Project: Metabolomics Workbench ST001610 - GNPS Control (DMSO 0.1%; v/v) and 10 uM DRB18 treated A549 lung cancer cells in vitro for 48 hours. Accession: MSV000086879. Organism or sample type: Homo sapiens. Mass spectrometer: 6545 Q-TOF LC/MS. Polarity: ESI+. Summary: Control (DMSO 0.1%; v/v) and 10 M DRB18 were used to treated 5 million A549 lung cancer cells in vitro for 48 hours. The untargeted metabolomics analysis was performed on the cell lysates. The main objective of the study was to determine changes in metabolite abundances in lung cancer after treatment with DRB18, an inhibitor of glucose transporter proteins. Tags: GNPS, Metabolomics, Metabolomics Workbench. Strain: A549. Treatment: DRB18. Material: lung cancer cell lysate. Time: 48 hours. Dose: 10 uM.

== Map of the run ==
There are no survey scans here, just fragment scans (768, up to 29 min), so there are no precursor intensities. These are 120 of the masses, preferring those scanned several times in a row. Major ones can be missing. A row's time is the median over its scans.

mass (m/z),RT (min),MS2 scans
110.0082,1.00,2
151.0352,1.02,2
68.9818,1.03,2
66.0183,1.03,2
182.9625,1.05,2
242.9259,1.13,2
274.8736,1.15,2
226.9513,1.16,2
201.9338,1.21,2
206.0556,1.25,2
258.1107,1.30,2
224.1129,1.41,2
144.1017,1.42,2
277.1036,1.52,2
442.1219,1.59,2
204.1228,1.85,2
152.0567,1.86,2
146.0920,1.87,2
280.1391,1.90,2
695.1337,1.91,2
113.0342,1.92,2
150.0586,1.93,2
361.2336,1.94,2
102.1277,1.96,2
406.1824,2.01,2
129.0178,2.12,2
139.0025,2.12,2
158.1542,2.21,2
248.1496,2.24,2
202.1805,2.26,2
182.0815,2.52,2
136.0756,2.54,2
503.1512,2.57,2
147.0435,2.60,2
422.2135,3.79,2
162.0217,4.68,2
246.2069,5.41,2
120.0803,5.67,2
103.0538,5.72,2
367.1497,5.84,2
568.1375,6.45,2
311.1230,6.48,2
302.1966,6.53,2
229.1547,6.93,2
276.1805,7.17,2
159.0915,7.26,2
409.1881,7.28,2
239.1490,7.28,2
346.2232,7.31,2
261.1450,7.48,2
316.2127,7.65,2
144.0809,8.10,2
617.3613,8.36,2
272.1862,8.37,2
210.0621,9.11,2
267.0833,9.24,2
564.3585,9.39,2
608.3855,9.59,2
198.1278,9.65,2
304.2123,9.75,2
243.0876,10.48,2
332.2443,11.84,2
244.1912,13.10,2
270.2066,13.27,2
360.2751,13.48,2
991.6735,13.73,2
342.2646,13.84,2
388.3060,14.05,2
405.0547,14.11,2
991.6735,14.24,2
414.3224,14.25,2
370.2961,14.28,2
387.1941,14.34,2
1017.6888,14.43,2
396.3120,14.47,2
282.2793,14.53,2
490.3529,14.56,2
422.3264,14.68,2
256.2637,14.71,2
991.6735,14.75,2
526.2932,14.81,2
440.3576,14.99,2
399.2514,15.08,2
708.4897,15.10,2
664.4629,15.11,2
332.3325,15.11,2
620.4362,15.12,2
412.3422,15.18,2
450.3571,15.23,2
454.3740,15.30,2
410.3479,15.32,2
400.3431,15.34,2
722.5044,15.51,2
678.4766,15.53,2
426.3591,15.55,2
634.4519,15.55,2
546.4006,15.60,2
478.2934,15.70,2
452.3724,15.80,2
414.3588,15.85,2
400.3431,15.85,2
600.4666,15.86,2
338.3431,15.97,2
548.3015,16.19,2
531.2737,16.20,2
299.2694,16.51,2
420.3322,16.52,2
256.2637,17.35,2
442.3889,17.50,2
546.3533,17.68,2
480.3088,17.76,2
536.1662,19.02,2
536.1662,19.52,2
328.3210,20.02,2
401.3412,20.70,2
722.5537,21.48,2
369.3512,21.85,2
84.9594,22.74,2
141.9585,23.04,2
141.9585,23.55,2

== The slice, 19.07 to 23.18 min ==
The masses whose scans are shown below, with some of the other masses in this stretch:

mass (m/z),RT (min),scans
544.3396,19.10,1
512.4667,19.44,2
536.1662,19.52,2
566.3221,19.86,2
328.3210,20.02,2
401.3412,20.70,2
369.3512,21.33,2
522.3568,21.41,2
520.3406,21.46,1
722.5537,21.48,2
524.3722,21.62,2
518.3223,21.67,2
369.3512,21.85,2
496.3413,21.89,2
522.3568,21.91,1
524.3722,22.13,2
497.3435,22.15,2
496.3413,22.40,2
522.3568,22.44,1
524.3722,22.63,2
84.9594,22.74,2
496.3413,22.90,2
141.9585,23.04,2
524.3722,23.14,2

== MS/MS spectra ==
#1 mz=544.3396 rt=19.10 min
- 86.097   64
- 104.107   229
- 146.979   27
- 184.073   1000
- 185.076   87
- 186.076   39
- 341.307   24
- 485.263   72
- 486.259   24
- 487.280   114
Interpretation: Probably LPC 20:4, C28H50NO7P, as [M+H]+.
Fragment ions: 86.097 C5H12N+; 104.107 C5H14NO+; 184.073 C5H15NO4P+; 485.263 C25H42O7P+; 487.280 C25H44O7P+

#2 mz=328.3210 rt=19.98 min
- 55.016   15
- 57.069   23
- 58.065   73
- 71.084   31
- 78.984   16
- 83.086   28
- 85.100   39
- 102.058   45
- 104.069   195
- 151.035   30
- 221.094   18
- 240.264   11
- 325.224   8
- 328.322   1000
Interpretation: By mass alone: 85.100 C6H13+, 83.086 C6H11+, 58.065 C3H8N+, 57.069 C4H9+.

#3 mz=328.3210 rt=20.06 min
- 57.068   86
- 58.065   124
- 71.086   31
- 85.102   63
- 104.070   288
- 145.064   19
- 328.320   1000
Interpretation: Likely carboxymethyl-hexadecyl-dimethylazanium, CCCCCCCCCCCCCCCC[N+](C)(C)CC(=O)[O-] or a close isomer (C20H41NO2, [M+H]+).
Fragment ions: 58.065 C3H8N+; 71.086 C5H11+; 85.102 C6H13+; 104.070 C4H10NO2+; 328.320 C20H42NO2+ (precursor)

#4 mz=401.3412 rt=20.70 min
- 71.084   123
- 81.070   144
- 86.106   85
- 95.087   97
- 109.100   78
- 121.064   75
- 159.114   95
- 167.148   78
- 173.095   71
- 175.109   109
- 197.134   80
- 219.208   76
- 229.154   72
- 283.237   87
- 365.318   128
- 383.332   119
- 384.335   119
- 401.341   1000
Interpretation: The ion is C27H45O2+.

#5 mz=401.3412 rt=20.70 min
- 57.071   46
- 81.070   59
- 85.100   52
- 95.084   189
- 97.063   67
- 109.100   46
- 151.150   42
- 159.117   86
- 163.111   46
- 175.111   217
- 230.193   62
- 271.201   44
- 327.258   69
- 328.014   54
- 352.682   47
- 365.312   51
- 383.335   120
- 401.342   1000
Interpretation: The ion is C27H45O2+.

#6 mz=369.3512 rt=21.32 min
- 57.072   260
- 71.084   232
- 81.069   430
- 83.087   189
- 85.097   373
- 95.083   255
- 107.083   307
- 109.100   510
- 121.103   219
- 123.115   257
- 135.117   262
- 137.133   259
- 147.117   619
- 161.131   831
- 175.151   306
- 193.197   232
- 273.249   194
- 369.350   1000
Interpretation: The ion is C27H45+.

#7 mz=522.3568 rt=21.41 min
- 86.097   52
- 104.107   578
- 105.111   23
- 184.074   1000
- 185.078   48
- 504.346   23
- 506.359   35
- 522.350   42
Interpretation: LPC 18:1, C26H52NO7P, [M+H]+; lysophosphatidylcholine by its class-specific fragments.
Fragment ions: 86.097 C5H12N+; 104.107 C5H14NO+; 184.074 C5H15NO4P+; 522.350 C26H53NO7P+ (precursor)

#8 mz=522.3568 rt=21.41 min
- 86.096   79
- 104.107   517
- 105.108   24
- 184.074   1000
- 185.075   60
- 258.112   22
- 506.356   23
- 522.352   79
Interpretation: LPC 18:1, C26H52NO7P, [M+H]+; lysophosphatidylcholine by its class-specific fragments.
Fragment ions: 86.096 C5H12N+; 104.107 C5H14NO+; 522.352 C26H53NO7P+ (precursor)

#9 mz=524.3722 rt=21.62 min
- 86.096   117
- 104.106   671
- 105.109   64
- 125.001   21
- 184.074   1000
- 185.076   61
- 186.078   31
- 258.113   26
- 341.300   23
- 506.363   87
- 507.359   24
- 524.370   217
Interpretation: Fragments are those of a lysophosphatidylcholine. Mass fits LPC 18:0, C26H54NO7P, as [M+H]+.
Fragment ions: 86.096 C5H12N+; 104.106 C5H14NO+; 184.074 C5H15NO4P+; 524.370 C26H55NO7P+ (precursor)

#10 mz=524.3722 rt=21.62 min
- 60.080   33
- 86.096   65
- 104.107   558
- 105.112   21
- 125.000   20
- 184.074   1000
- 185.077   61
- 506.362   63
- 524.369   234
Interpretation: Fragments are those of a lysophosphatidylcholine. Mass fits LPC 18:0, C26H54NO7P, as [M+H]+. The spectrum gives chain length, not branching or attachment site.
Fragment ions: 86.096 C5H12N+; 104.107 C5H14NO+; 184.074 C5H15NO4P+; 524.369 C26H55NO7P+ (precursor)

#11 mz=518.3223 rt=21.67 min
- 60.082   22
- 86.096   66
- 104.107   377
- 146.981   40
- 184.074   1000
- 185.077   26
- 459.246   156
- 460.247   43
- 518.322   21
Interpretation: The ion is C26H49NO7P+. This scan alone may not settle the call.

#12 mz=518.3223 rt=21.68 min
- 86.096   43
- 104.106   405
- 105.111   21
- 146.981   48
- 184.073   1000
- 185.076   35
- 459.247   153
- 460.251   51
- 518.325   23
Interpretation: Ion C26H49NO7P+, likely [M+H]+ of C26H48NO7P; structure open.
Fragment ions: 86.096 C5H12N+; 104.106 C5H14NO+; 184.073 C5H15NO4P+; 518.325 C26H49NO7P+ (precursor)

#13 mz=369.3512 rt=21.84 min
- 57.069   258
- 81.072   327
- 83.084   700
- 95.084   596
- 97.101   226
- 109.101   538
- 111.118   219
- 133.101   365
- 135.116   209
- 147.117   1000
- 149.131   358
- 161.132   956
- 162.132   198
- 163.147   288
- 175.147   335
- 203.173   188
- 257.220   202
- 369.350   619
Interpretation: Tentatively 5-beta-cholestan-3-beta,6-beta-diol, CC(C)CCCC(C)C1CCC2C3CC(O)C4CC(O)CCC4(C)C3CCC12C or a related isomer (C27H48O2, [M+H-2H2O]+). Class: Steroids and steroid derivatives.
Fragment ions: 57.069 C4H9+; 83.084 C6H11+; 97.101 C7H13+; 109.101 C8H13+; 133.101 C10H13+; 135.116 C10H15+; 147.117 C11H15+; 149.131 C11H17+; 161.132 C12H17+; 163.147 C12H19+; 175.147 C13H19+; 369.350 C27H45+ (precursor)

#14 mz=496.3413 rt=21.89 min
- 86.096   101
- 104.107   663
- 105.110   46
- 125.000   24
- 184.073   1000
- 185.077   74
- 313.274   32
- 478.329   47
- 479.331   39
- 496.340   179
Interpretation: Level 3: LPC 16:0 | C24H50NO7P | [M+H]+.
Fragment ions: 86.096 C5H12N+; 104.107 C5H14NO+; 184.073 C5H15NO4P+; 478.329 C24H49NO6P+; 496.340 C24H51NO7P+ (precursor)

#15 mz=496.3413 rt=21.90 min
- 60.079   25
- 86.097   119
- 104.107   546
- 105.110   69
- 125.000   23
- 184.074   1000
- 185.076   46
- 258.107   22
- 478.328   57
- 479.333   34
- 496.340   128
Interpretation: Fragments are those of a lysophosphatidylcholine. Mass fits LPC 16:0, C24H50NO7P, as [M+H]+.
Fragment ions: 86.097 C5H12N+; 104.107 C5H14NO+; 184.074 C5H15NO4P+; 478.328 C24H49NO6P+; 496.340 C24H51NO7P+ (precursor)

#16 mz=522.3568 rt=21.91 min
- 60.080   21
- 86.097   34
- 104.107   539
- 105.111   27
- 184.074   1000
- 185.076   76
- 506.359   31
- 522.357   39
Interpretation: lysophosphatidylcholine; LPC 18:1; C26H52NO7P; [M+H]+.
Fragment ions: 104.107 C5H14NO+; 184.074 C5H15NO4P+; 522.357 C26H53NO7P+ (precursor)

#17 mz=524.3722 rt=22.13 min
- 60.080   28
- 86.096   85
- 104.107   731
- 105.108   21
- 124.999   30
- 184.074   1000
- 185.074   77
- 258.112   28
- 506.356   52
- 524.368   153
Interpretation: Fragments are those of a lysophosphatidylcholine. Mass fits LPC 18:0, C26H54NO7P, as [M+H]+.
Fragment ions: 86.096 C5H12N+; 104.107 C5H14NO+; 184.074 C5H15NO4P+; 524.368 C26H55NO7P+ (precursor)

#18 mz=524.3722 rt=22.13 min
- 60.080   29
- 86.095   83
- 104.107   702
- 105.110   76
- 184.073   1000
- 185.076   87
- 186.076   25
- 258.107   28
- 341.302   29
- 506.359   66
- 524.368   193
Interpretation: lysophosphatidylcholine; LPC 18:0; C26H54NO7P; [M+H]+.
Fragment ions: 104.107 C5H14NO+; 184.073 C5H15NO4P+; 506.359 C26H53NO6P+; 524.368 C26H55NO7P+ (precursor)

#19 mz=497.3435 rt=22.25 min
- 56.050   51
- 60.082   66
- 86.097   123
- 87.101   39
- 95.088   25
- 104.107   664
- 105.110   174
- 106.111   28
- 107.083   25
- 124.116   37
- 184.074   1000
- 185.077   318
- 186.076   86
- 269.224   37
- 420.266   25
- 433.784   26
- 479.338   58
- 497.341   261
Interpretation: By mass alone: 104.107 C5H14NO+, 86.097 C5H12N+, 56.050 C3H6N+. Commonly read as 104.107 (choline), though other structures fit.

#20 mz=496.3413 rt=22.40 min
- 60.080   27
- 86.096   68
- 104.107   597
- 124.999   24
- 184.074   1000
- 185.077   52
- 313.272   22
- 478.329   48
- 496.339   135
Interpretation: Level 3: LPC 16:0 | C24H50NO7P | [M+H]+.
Fragment ions: 86.096 C5H12N+; 104.107 C5H14NO+; 184.074 C5H15NO4P+; 478.329 C24H49NO6P+; 496.339 C24H51NO7P+ (precursor)

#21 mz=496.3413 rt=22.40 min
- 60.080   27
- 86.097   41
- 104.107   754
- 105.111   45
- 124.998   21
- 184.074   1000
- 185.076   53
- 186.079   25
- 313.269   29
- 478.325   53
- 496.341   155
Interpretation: Fragments are those of a lysophosphatidylcholine. Mass fits LPC 16:0, C24H50NO7P, as [M+H]+.
Fragment ions: 86.097 C5H12N+; 104.107 C5H14NO+; 184.074 C5H15NO4P+; 496.341 C24H51NO7P+ (precursor)

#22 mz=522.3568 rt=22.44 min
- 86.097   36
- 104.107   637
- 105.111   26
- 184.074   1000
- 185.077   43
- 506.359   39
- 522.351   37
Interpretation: Fragments are those of a lysophosphatidylcholine. Mass fits LPC 18:1, C26H52NO7P, as [M+H]+.
Fragment ions: 104.107 C5H14NO+; 184.074 C5H15NO4P+; 522.351 C26H53NO7P+ (precursor)

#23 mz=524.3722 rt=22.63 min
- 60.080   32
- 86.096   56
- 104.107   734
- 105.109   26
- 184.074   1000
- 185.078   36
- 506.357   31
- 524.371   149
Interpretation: [M+H]+ of LPC 18:0, C26H54NO7P (rule-based lipid annotation).
Fragment ions: 86.096 C5H12N+; 104.107 C5H14NO+; 524.371 C26H55NO7P+ (precursor)

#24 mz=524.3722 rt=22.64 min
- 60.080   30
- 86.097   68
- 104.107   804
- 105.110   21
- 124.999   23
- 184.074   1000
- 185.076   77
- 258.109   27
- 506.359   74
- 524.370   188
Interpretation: [M+H]+ of LPC 18:0, C26H54NO7P (rule-based lipid annotation).
Fragment ions: 86.097 C5H12N+; 104.107 C5H14NO+; 184.074 C5H15NO4P+; 506.359 C26H53NO6P+; 524.370 C26H55NO7P+ (precursor)

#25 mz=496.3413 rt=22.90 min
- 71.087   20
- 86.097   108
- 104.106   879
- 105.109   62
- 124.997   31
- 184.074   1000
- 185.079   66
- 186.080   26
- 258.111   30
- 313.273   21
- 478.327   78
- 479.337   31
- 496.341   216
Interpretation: Lipid: LPC 16:0 (C24H50NO7P, [M+H]+). The spectrum gives chain length, not branching or attachment site.
Fragment ions: 86.097 C5H12N+; 104.106 C5H14NO+; 478.327 C24H49NO6P+; 496.341 C24H51NO7P+ (precursor)

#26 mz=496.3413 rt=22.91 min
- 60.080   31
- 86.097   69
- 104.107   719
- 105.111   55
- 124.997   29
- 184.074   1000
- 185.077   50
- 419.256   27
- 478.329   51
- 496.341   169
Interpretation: Fragments are those of a lysophosphatidylcholine. Mass fits LPC 16:0, C24H50NO7P, as [M+H]+.
Fragment ions: 86.097 C5H12N+; 104.107 C5H14NO+; 184.074 C5H15NO4P+; 478.329 C24H49NO6P+; 496.341 C24H51NO7P+ (precursor)

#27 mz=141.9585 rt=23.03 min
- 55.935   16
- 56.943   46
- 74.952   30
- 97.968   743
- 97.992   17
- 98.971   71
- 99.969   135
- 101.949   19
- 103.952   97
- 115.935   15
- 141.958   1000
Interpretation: Likely inorganic or metal-containing ion.

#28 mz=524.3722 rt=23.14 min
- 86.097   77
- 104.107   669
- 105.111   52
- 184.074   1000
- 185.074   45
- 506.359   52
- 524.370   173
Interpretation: Level 3: LPC 18:0 | C26H54NO7P | [M+H]+.
Fragment ions: 86.097 C5H12N+; 104.107 C5H14NO+; 184.074 C5H15NO4P+; 506.359 C26H53NO6P+; 524.370 C26H55NO7P+ (precursor)

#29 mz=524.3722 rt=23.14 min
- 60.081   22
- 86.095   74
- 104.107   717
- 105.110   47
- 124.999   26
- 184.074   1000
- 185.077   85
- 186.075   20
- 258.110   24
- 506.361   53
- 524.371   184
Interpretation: LPC 18:0, C26H54NO7P, [M+H]+; lysophosphatidylcholine by its class-specific fragments.
Fragment ions: 86.095 C5H12N+; 104.107 C5H14NO+; 184.074 C5H15NO4P+; 506.361 C26H53NO6P+; 524.371 C26H55NO7P+ (precursor)

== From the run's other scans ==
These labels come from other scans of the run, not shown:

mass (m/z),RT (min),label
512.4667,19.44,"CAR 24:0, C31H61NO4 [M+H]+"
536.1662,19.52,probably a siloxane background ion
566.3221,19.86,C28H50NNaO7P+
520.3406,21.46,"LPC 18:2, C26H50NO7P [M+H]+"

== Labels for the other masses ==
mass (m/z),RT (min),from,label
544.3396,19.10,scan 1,"likely LPC 20:4, C28H50NO7P [M+H]+"
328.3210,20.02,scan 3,"likely carboxymethyl-hexadecyl-dimethylazanium or an isomer, C20H41NO2 [M+H]+, usually a lab contaminant"
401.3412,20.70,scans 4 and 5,probably C27H45O2+
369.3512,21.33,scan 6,probably C27H45+
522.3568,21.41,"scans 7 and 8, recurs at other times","LPC 18:1, C26H52NO7P [M+H]+ (perhaps background, or a peak's tail)"
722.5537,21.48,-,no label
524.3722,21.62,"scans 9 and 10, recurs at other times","LPC 18:0, C26H54NO7P [M+H]+ (perhaps background, or a peak's tail)"
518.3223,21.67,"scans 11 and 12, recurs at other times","probably C26H48NO7P [M+H]+ (perhaps background, or a peak's tail)"
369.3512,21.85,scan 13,"tentatively 5-beta-cholestan-3-beta,6-beta-diol or an isomer, C27H48O2 [M+H-2H2O]+"
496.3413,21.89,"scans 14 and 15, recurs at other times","LPC 16:0, C24H50NO7P [M+H]+ (perhaps background, or a peak's tail)"
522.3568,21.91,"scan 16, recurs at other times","LPC 18:1, C26H52NO7P [M+H]+ (perhaps background, or a peak's tail)"
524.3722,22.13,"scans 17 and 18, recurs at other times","LPC 18:0, C26H54NO7P [M+H]+ (perhaps background, or a peak's tail)"
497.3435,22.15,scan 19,no label
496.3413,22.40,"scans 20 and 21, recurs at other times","LPC 16:0, C24H50NO7P [M+H]+ (perhaps background, or a peak's tail)"
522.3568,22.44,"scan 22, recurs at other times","LPC 18:1, C26H52NO7P [M+H]+ (perhaps background, or a peak's tail)"
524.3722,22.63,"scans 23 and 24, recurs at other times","LPC 18:0, C26H54NO7P [M+H]+ (perhaps background, or a peak's tail)"
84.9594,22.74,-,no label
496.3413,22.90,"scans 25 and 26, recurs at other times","LPC 16:0, C24H50NO7P [M+H]+ (perhaps background, or a peak's tail)"
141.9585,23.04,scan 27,probably an inorganic or metal-containing ion
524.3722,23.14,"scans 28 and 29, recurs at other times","LPC 18:0, C26H54NO7P [M+H]+ (perhaps background, or a peak's tail)"